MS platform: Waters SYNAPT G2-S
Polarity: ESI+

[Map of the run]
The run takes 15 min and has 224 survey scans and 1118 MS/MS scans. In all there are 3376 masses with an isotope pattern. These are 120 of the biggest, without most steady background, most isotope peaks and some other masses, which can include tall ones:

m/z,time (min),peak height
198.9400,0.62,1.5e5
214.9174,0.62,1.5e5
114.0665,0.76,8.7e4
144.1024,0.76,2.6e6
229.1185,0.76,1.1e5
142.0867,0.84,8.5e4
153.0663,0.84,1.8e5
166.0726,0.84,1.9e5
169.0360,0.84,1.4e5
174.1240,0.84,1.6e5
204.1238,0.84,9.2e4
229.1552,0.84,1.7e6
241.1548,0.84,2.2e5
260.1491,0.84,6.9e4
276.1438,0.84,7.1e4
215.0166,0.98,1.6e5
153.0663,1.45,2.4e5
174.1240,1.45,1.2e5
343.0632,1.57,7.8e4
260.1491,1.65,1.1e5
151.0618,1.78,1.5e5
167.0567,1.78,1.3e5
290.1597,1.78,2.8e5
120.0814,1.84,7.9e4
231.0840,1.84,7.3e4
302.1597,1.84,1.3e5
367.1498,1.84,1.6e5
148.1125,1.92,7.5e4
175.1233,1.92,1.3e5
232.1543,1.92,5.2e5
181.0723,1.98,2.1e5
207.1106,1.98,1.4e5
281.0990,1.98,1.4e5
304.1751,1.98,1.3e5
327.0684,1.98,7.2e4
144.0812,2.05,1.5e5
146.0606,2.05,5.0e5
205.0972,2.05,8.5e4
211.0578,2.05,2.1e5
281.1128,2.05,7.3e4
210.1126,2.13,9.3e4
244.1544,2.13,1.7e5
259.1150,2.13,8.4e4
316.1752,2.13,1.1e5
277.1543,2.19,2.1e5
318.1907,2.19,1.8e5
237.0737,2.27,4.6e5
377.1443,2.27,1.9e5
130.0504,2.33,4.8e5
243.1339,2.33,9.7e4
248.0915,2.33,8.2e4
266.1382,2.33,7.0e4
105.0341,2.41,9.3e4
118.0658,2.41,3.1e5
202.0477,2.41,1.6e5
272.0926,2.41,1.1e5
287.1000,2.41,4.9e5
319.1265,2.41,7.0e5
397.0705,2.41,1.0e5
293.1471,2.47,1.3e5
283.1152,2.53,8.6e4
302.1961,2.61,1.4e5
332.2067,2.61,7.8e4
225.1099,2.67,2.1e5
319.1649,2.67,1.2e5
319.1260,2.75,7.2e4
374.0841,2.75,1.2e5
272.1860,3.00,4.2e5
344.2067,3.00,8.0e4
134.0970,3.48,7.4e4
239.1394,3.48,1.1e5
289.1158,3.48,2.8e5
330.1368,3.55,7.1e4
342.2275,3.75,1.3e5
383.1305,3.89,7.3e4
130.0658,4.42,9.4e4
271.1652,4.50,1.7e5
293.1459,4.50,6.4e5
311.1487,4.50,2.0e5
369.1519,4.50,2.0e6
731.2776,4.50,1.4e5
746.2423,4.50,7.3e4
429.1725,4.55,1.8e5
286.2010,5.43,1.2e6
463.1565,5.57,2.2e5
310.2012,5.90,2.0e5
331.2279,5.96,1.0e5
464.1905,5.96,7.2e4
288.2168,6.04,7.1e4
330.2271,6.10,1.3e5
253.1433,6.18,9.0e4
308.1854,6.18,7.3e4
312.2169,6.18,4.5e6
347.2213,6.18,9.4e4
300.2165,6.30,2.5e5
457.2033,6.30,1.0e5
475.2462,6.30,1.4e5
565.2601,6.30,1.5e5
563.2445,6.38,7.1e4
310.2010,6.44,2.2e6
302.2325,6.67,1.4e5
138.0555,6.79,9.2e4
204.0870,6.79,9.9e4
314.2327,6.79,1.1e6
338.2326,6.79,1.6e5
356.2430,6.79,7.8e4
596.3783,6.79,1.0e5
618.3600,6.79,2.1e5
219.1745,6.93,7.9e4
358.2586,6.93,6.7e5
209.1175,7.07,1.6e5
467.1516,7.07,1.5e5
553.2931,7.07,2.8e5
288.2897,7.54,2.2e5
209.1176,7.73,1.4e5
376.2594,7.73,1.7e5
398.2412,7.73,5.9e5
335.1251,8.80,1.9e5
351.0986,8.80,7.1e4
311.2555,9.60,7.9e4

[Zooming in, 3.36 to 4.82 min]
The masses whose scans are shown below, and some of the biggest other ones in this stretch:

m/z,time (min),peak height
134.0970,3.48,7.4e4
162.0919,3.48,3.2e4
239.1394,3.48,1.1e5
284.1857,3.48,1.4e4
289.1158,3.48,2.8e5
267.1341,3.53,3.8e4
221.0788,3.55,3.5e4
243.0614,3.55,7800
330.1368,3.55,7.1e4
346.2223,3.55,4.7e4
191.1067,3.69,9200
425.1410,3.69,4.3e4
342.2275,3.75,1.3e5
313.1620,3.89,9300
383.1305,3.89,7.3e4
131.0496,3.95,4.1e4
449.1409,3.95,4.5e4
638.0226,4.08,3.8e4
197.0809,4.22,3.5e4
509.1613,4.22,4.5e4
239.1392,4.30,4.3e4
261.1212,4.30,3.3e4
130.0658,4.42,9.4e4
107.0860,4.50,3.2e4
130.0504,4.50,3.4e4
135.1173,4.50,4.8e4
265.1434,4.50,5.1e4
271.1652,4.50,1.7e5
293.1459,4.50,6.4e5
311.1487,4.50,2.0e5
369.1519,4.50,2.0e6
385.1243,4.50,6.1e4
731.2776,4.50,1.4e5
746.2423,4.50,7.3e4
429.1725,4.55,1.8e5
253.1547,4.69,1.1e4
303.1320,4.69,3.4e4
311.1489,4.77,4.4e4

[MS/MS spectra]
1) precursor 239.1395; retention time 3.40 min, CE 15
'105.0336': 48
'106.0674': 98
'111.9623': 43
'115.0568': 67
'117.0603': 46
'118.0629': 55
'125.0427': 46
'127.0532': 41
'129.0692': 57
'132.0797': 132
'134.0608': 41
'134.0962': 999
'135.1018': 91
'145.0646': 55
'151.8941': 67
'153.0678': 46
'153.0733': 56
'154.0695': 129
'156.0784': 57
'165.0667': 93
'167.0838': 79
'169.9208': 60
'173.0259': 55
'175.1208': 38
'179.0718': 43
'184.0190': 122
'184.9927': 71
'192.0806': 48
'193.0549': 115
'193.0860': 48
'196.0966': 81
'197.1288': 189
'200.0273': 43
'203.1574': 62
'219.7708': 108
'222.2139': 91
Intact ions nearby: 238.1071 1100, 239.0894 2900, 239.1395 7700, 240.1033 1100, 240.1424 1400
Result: Likely formula C12H18N2O3 ([M+H]+, ion C12H19N2O3+). Estimated probability 0.90. Class: Carboxylic acids and derivatives. A better scan would help confirm this.
Structure candidates for C12H18N2O3 [M+H]+, most likely first: 19% CC(=O)NC(CCCCn1cccc1)C(=O)O (in silico) | 81% not listed
Peak assignments: m/z 105.0336 C7H5O+ | m/z 127.0532 C10H7+ | m/z 129.0692 C10H9+ | m/z 132.0797 C9H10N+ | m/z 134.0608 C8H8NO+ | m/z 134.0962 C9H12N+ | m/z 145.0646 C10H9O+ | m/z 165.0667 C8H9N2O2+ (C4H10O lost) | m/z 179.0718 C10H11O3+ (C2H8N2 lost) | m/z 193.0860 C11H13O3+ (CH6N2 lost) | m/z 196.0966 C10H14NO3+ (C2H5N lost) | m/z 197.1288 C10H17N2O2+ (C2H2O lost)

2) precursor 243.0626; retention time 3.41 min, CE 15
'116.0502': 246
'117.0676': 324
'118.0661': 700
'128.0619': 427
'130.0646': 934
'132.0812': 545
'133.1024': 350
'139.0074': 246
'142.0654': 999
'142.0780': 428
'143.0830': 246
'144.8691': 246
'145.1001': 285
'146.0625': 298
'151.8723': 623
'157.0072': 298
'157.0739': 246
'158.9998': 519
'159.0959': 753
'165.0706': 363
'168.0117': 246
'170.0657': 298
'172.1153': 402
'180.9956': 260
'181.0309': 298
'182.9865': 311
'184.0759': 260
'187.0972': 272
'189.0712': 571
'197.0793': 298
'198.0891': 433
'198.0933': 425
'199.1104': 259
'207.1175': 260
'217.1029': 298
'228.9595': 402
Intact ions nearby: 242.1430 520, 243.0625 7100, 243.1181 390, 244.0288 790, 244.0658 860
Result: Formula: undetermined. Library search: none.

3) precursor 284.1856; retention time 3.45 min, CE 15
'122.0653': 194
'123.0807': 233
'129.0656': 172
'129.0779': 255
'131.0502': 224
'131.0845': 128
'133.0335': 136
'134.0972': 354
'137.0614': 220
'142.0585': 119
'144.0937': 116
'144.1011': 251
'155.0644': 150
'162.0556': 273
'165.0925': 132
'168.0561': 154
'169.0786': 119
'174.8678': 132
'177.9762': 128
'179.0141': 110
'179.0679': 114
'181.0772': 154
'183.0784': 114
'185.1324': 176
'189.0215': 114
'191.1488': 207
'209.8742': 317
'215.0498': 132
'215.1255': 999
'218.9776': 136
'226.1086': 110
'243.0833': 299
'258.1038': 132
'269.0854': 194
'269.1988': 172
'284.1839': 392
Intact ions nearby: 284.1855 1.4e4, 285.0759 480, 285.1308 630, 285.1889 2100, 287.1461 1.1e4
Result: Ion formula probably C15H26NO4+. A better scan would help confirm this. Much of the strong signal is not assigned to this ion.

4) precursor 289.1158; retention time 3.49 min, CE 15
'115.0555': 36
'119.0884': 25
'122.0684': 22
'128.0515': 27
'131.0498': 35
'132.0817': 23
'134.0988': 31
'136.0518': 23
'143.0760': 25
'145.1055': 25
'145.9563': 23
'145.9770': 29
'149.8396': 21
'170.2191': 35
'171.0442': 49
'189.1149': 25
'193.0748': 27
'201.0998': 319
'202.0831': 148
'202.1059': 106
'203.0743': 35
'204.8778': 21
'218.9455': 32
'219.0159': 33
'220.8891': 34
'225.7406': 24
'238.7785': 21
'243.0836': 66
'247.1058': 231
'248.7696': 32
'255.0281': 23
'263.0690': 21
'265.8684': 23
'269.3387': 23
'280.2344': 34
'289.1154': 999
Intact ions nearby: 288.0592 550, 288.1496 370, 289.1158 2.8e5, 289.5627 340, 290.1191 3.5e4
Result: Losses from the precursor: C2H2O to 247.1058. Small ions: 132.0817 C9H10N+, 115.0555 C9H7+. Formula: undetermined. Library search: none.

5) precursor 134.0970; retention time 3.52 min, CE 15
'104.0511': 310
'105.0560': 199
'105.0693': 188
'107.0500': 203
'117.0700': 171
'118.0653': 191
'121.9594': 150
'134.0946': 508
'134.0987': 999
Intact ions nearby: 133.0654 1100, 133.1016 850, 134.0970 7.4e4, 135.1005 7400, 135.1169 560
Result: Ion formula probably C9H12N+. Estimated probability 0.84.
Structure candidates for C9H11N [M+H]+, most likely first: 8% 4-methyl-4,5-dihydro-3H-indole, CC1CC=CC2=C1CC=N2 | 6% (2-propylcyclopenta-2,4-dien-1-ylidene)methanimine, CCCC1=CC=CC1=C=N | 5% Tetrahydroisoquinoline, c1ccc2c(c1)CCNC2 | 3% 2,4,6-trimethyl-1-azacyclohepta-2,4,6,7-tetraene, CC1=C=NC(C)=CC(C)=C1 | 78% not listed
Peak assignments: m/z 105.0693 C8H9+ (CH3N lost) | m/z 117.0700 C9H9+ (NH3 lost) | m/z 118.0653 C8H8N+ (CH4 lost)

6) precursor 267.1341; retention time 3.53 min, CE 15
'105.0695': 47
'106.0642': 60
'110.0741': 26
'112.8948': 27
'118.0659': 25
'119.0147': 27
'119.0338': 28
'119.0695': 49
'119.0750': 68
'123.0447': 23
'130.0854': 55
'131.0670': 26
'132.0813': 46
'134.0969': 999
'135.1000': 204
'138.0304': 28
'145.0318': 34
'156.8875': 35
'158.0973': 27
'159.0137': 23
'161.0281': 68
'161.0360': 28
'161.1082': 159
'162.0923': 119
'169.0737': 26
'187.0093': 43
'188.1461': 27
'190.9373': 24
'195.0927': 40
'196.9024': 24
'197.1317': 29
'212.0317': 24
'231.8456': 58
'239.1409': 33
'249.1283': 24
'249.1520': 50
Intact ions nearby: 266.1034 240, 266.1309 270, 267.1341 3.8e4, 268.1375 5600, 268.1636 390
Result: Ion formula probably C13H19N2O4+. Estimated probability 0.57.
Structure candidates for C13H18N2O4 [M+H]+, most likely first: 32% 2-[[4-(dimethylamino)phenyl]methylamino]butanedioic acid, CN(C)c1ccc(CNC(CC(=O)O)C(=O)O)cc1 | 68% not listed
Peak assignments: m/z 105.0695 C8H9+ | m/z 106.0642 C7H8N+ | m/z 119.0695 C5H11O3+ | m/z 130.0854 C6H12NO2+ | m/z 132.0813 C9H10N+ | m/z 134.0969 C9H12N+ | m/z 161.1082 C10H13N2+ | m/z 162.0923 C10H12NO+ | m/z 195.0927 C13H11N2+

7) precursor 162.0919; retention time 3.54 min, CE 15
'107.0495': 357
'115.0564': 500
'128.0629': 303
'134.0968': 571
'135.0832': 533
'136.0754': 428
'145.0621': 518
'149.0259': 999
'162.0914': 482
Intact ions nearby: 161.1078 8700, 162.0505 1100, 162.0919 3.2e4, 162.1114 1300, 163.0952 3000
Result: Ion formula probably C10H12NO+.

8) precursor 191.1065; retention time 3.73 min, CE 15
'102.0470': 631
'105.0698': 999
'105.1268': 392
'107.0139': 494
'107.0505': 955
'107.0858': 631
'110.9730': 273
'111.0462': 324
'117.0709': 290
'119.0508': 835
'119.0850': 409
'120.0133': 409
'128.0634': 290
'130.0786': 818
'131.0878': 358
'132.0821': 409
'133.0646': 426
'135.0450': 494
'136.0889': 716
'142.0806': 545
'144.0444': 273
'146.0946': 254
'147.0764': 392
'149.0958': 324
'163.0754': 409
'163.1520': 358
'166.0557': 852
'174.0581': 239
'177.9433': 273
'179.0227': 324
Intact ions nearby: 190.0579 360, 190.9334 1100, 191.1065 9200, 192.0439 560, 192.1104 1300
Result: The ion is C12H15O2+. Estimated probability 0.97.
Peak assignments: m/z 105.0698 C8H9+ (C4H6O2 lost) | m/z 107.0505 C7H7O+ (C5H8O lost) | m/z 107.0858 C8H11+ (C4H4O2 lost) | m/z 117.0709 C9H9+ (C3H6O2 lost) | m/z 119.0850 C9H11+ (C3H4O2 lost) | m/z 133.0646 C9H9O+ (C3H6O lost) | m/z 135.0450 C8H7O2+ (C4H8 lost) | m/z 149.0958 C10H13O+ (C2H2O lost) | m/z 163.0754 C10H11O2+ (C2H4 lost)

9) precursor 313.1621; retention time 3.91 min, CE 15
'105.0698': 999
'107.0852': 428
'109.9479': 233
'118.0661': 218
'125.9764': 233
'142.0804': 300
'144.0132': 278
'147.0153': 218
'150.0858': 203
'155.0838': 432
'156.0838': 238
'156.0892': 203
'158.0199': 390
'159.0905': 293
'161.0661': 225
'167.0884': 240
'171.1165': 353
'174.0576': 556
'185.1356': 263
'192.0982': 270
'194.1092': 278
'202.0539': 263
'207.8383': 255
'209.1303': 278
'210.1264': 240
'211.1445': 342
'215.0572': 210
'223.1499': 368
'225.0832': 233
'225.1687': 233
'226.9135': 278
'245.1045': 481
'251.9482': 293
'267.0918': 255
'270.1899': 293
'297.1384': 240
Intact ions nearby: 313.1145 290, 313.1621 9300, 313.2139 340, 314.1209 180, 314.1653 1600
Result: Small ions: 118.0661 C8H8N+, 105.0698 C8H9+. Formula: undetermined. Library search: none.

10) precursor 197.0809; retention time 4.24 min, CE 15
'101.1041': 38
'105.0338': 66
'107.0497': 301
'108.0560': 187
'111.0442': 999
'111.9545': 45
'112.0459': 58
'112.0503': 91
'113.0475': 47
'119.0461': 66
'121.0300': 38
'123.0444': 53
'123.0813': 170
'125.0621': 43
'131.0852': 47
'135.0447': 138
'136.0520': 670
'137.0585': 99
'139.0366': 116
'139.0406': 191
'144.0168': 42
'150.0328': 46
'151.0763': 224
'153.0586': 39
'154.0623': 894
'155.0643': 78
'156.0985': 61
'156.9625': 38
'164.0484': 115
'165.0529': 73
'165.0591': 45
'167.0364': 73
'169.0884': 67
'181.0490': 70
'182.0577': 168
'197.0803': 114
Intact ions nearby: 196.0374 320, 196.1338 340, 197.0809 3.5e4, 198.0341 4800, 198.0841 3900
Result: Likely formula C10H12O4 ([M+H]+, ion C10H13O4+). Estimated probability 0.92.
Structure candidates for C10H12O4 [M+H]+, most likely first: 6% 2,6-dimethoxy-3,5-dimethylcyclohexa-2,5-diene-1,4-dione, COC1=C(C)C(=O)C(C)=C(OC)C1=O | 4% 4,5-dimethoxy-3,6-dimethylcyclohexa-3,5-diene-1,2-dione, COC1=C(C)C(=O)C(=O)C(C)=C1OC | 90% not listed
Peak assignments: m/z 105.0338 C7H5O+ (C3H8O3 lost) | m/z 107.0497 C7H7O+ (C3H6O3 lost) | m/z 111.0442 C6H7O2+ (C4H6O2 lost) | m/z 123.0444 C7H7O2+ (C3H6O2 lost) | m/z 123.0813 C8H11O+ (C2H2O3 lost) | m/z 135.0447 C8H7O2+ (C2H6O2 lost) | m/z 137.0585 C8H9O2+ (C2H4O2 lost) | m/z 151.0763 C9H11O2+ (CH2O2 lost) | m/z 181.0490 C9H9O4+ (CH4 lost) | m/z 197.0803 precursor

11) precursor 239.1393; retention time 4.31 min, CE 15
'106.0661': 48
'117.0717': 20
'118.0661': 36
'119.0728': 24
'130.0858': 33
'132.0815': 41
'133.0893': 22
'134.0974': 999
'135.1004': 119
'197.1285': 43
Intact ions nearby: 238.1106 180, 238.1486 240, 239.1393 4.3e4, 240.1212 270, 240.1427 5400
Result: Likely formula C12H18N2O3 ([M+H]+, ion C12H19N2O3+). Estimated probability 0.96.
Structure candidates for C12H18N2O3 [M+H]+, most likely first: 21% CC(=O)NC(CCCCn1cccc1)C(=O)O (in silico) | 79% not listed
Peak assignments: m/z 106.0661 C7H8N+ | m/z 132.0815 C9H10N+ | m/z 134.0974 C9H12N+ | m/z 197.1285 C10H17N2O2+ (C2H2O lost)

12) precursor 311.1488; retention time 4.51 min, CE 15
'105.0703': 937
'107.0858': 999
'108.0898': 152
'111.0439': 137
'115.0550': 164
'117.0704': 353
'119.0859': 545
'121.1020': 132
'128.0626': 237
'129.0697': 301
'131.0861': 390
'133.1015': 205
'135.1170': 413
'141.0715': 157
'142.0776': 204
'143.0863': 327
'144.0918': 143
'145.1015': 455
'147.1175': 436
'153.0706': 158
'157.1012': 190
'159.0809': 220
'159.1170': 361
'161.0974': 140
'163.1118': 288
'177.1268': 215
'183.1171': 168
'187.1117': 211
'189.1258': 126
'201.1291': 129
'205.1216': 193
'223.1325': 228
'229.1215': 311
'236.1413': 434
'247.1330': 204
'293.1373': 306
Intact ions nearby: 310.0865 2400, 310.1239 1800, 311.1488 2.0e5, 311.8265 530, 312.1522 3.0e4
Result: Likely formula C16H22O6 ([M+H]+, ion C16H23O6+). Estimated probability 0.90.
Peak assignments: m/z 105.0703 C8H9+ | m/z 107.0858 C8H11+ | m/z 111.0439 C6H7O2+ | m/z 115.0550 C9H7+ | m/z 117.0704 C9H9+ | m/z 119.0859 C9H11+ | m/z 121.1020 C9H13+ | m/z 129.0697 C10H9+ | m/z 131.0861 C10H11+ | m/z 133.1015 C10H13+ | m/z 135.1170 C10H15+ | m/z 143.0863 C11H11+ | m/z 145.1015 C11H13+ | m/z 147.1175 C11H15+ | m/z 153.0706 C12H9+ | m/z 157.1012 C12H13+ | m/z 159.0809 C11H11O+ | m/z 159.1170 C12H15+ | m/z 161.0974 C11H13O+ | m/z 163.1118 C11H15O+ | m/z 177.1268 C12H17O+ | m/z 183.1171 C14H15+ | m/z 187.1117 C13H15O+ | m/z 201.1291 C14H17O+ | m/z 205.1216 C13H17O2+ | m/z 223.1325 C13H19O3+ (C3H4O3 lost) | m/z 229.1215 C15H17O2+ | m/z 247.1330 C15H19O3+ (CH2O2 + H2O lost) | m/z 293.1373 C16H21O5+ (H2O lost)

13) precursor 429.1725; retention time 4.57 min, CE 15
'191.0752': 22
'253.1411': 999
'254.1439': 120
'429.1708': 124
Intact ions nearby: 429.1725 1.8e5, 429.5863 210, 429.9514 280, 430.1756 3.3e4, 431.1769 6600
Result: The ion is C18H30NaO10+. Estimated probability 0.98.
Peak assignments: m/z 253.1411 C12H22NaO4+ | m/z 429.1708 precursor

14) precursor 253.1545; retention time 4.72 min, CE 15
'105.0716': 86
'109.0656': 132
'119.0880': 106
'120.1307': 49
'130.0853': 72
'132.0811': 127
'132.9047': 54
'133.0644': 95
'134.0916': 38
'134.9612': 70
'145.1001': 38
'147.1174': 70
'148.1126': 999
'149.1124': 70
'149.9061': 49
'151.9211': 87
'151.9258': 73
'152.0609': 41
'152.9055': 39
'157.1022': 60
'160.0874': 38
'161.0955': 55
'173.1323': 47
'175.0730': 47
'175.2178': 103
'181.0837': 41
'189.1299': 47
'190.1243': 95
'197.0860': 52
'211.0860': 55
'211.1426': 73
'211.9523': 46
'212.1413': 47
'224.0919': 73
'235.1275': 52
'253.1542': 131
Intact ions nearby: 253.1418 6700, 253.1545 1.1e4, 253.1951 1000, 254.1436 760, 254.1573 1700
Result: The ion is C13H21N2O3+. This ion alone may not settle the call. Estimated probability 0.97.
Peak assignments: m/z 109.0656 C7H9O+ | m/z 130.0853 C6H12NO2+ | m/z 132.0811 C9H10N+ | m/z 133.0644 C9H9O+ | m/z 147.1174 C11H15+ | m/z 148.1126 C10H14N+ | m/z 157.1022 C12H13+ | m/z 161.0955 C11H13O+ (C2H8N2O2 lost) | m/z 190.1243 C12H16NO+ (CH5NO2 lost) | m/z 211.1426 C11H19N2O2+ (C2H2O lost) | m/z 253.1542 precursor

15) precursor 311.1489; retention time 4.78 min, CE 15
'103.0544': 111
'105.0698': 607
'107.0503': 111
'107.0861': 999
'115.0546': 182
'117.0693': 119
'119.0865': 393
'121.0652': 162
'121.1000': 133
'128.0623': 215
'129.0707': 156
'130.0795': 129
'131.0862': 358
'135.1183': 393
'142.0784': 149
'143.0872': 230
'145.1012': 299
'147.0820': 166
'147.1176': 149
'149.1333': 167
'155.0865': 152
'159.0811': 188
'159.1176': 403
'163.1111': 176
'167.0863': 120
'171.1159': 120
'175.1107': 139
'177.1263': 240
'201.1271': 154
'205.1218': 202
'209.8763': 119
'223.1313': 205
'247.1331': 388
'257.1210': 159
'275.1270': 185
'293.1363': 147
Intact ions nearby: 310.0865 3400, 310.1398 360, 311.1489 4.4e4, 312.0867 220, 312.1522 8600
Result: Likely formula C16H22O6 ([M+H]+, ion C16H23O6+). Estimated probability 0.87.
Peak assignments: m/z 103.0544 C8H7+ | m/z 105.0698 C8H9+ | m/z 107.0503 C7H7O+ | m/z 107.0861 C8H11+ | m/z 115.0546 C9H7+ | m/z 117.0693 C9H9+ | m/z 119.0865 C9H11+ | m/z 121.0652 C8H9O+ | m/z 121.1000 C9H13+ | m/z 129.0707 C10H9+ | m/z 131.0862 C10H11+ | m/z 135.1183 C10H15+ | m/z 145.1012 C11H13+ | m/z 147.0820 C10H11O+ | m/z 147.1176 C11H15+ | m/z 149.1333 C11H17+ | m/z 155.0865 C12H11+ | m/z 159.0811 C11H11O+ | m/z 159.1176 C12H15+ | m/z 163.1111 C11H15O+ | m/z 167.0863 C13H11+ | m/z 171.1159 C13H15+ | m/z 175.1107 C12H15O+ | m/z 177.1263 C12H17O+ | m/z 201.1271 C14H17O+ | m/z 205.1218 C13H17O2+ | m/z 223.1313 C13H19O3+ (C3H4O3 lost) | m/z 247.1331 C15H19O3+ (CH2O2 + H2O lost) | m/z 275.1270 C16H19O4+ (2 H2O lost) | m/z 293.1363 C16H21O5+ (H2O lost)

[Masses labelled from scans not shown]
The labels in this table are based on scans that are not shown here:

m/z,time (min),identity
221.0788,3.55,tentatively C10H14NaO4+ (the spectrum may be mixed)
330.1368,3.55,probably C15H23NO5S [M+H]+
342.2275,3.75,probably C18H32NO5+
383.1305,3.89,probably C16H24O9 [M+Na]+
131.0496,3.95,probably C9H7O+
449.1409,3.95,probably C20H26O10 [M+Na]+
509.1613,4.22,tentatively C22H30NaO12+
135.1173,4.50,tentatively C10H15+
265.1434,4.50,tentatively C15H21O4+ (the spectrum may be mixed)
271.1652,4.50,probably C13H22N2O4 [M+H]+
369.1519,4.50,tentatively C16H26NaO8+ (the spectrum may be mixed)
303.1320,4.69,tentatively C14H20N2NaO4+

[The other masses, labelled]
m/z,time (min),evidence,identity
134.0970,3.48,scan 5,tentatively C9H12N+
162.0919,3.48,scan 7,tentatively C10H12NO+
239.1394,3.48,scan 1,probably C12H18N2O3 [M+H]+
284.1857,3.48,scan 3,tentatively C15H26NO4+ (the spectrum may be mixed)
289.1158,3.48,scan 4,unassigned
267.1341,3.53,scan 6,tentatively C13H19N2O4+
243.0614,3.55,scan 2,unassigned
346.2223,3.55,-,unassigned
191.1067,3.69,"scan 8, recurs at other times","C12H15O2+ (perhaps background, or a peak's tail)"
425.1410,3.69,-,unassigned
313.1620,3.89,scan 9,unassigned
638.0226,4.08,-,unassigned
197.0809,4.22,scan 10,probably C10H12O4 [M+H]+
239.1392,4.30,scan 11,probably C12H18N2O3 [M+H]+
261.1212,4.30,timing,probably [M+Na]+ of the molecule that gives 239.1392 (C12H18N2O3)
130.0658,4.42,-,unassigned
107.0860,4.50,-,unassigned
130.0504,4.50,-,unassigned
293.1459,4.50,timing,probably [M+Na]+ of the molecule that gives 271.1652 (C13H22N2O4)
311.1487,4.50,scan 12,probably C16H22O6 [M+H]+
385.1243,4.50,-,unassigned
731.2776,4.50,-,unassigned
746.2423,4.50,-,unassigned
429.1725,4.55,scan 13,C18H30NaO10+
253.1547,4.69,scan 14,probably C13H21N2O3+
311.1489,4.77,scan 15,probably C16H22O6 [M+H]+

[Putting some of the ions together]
- At 4.30 min, 2 masses probably come from one molecule, C12H18N2O3: 239.1392 [M+H]+ and 261.1212 [M+Na]+.
- At 4.50 min, 2 masses probably come from one molecule, C13H22N2O4: 271.1652 [M+H]+ and 293.1459 [M+Na]+.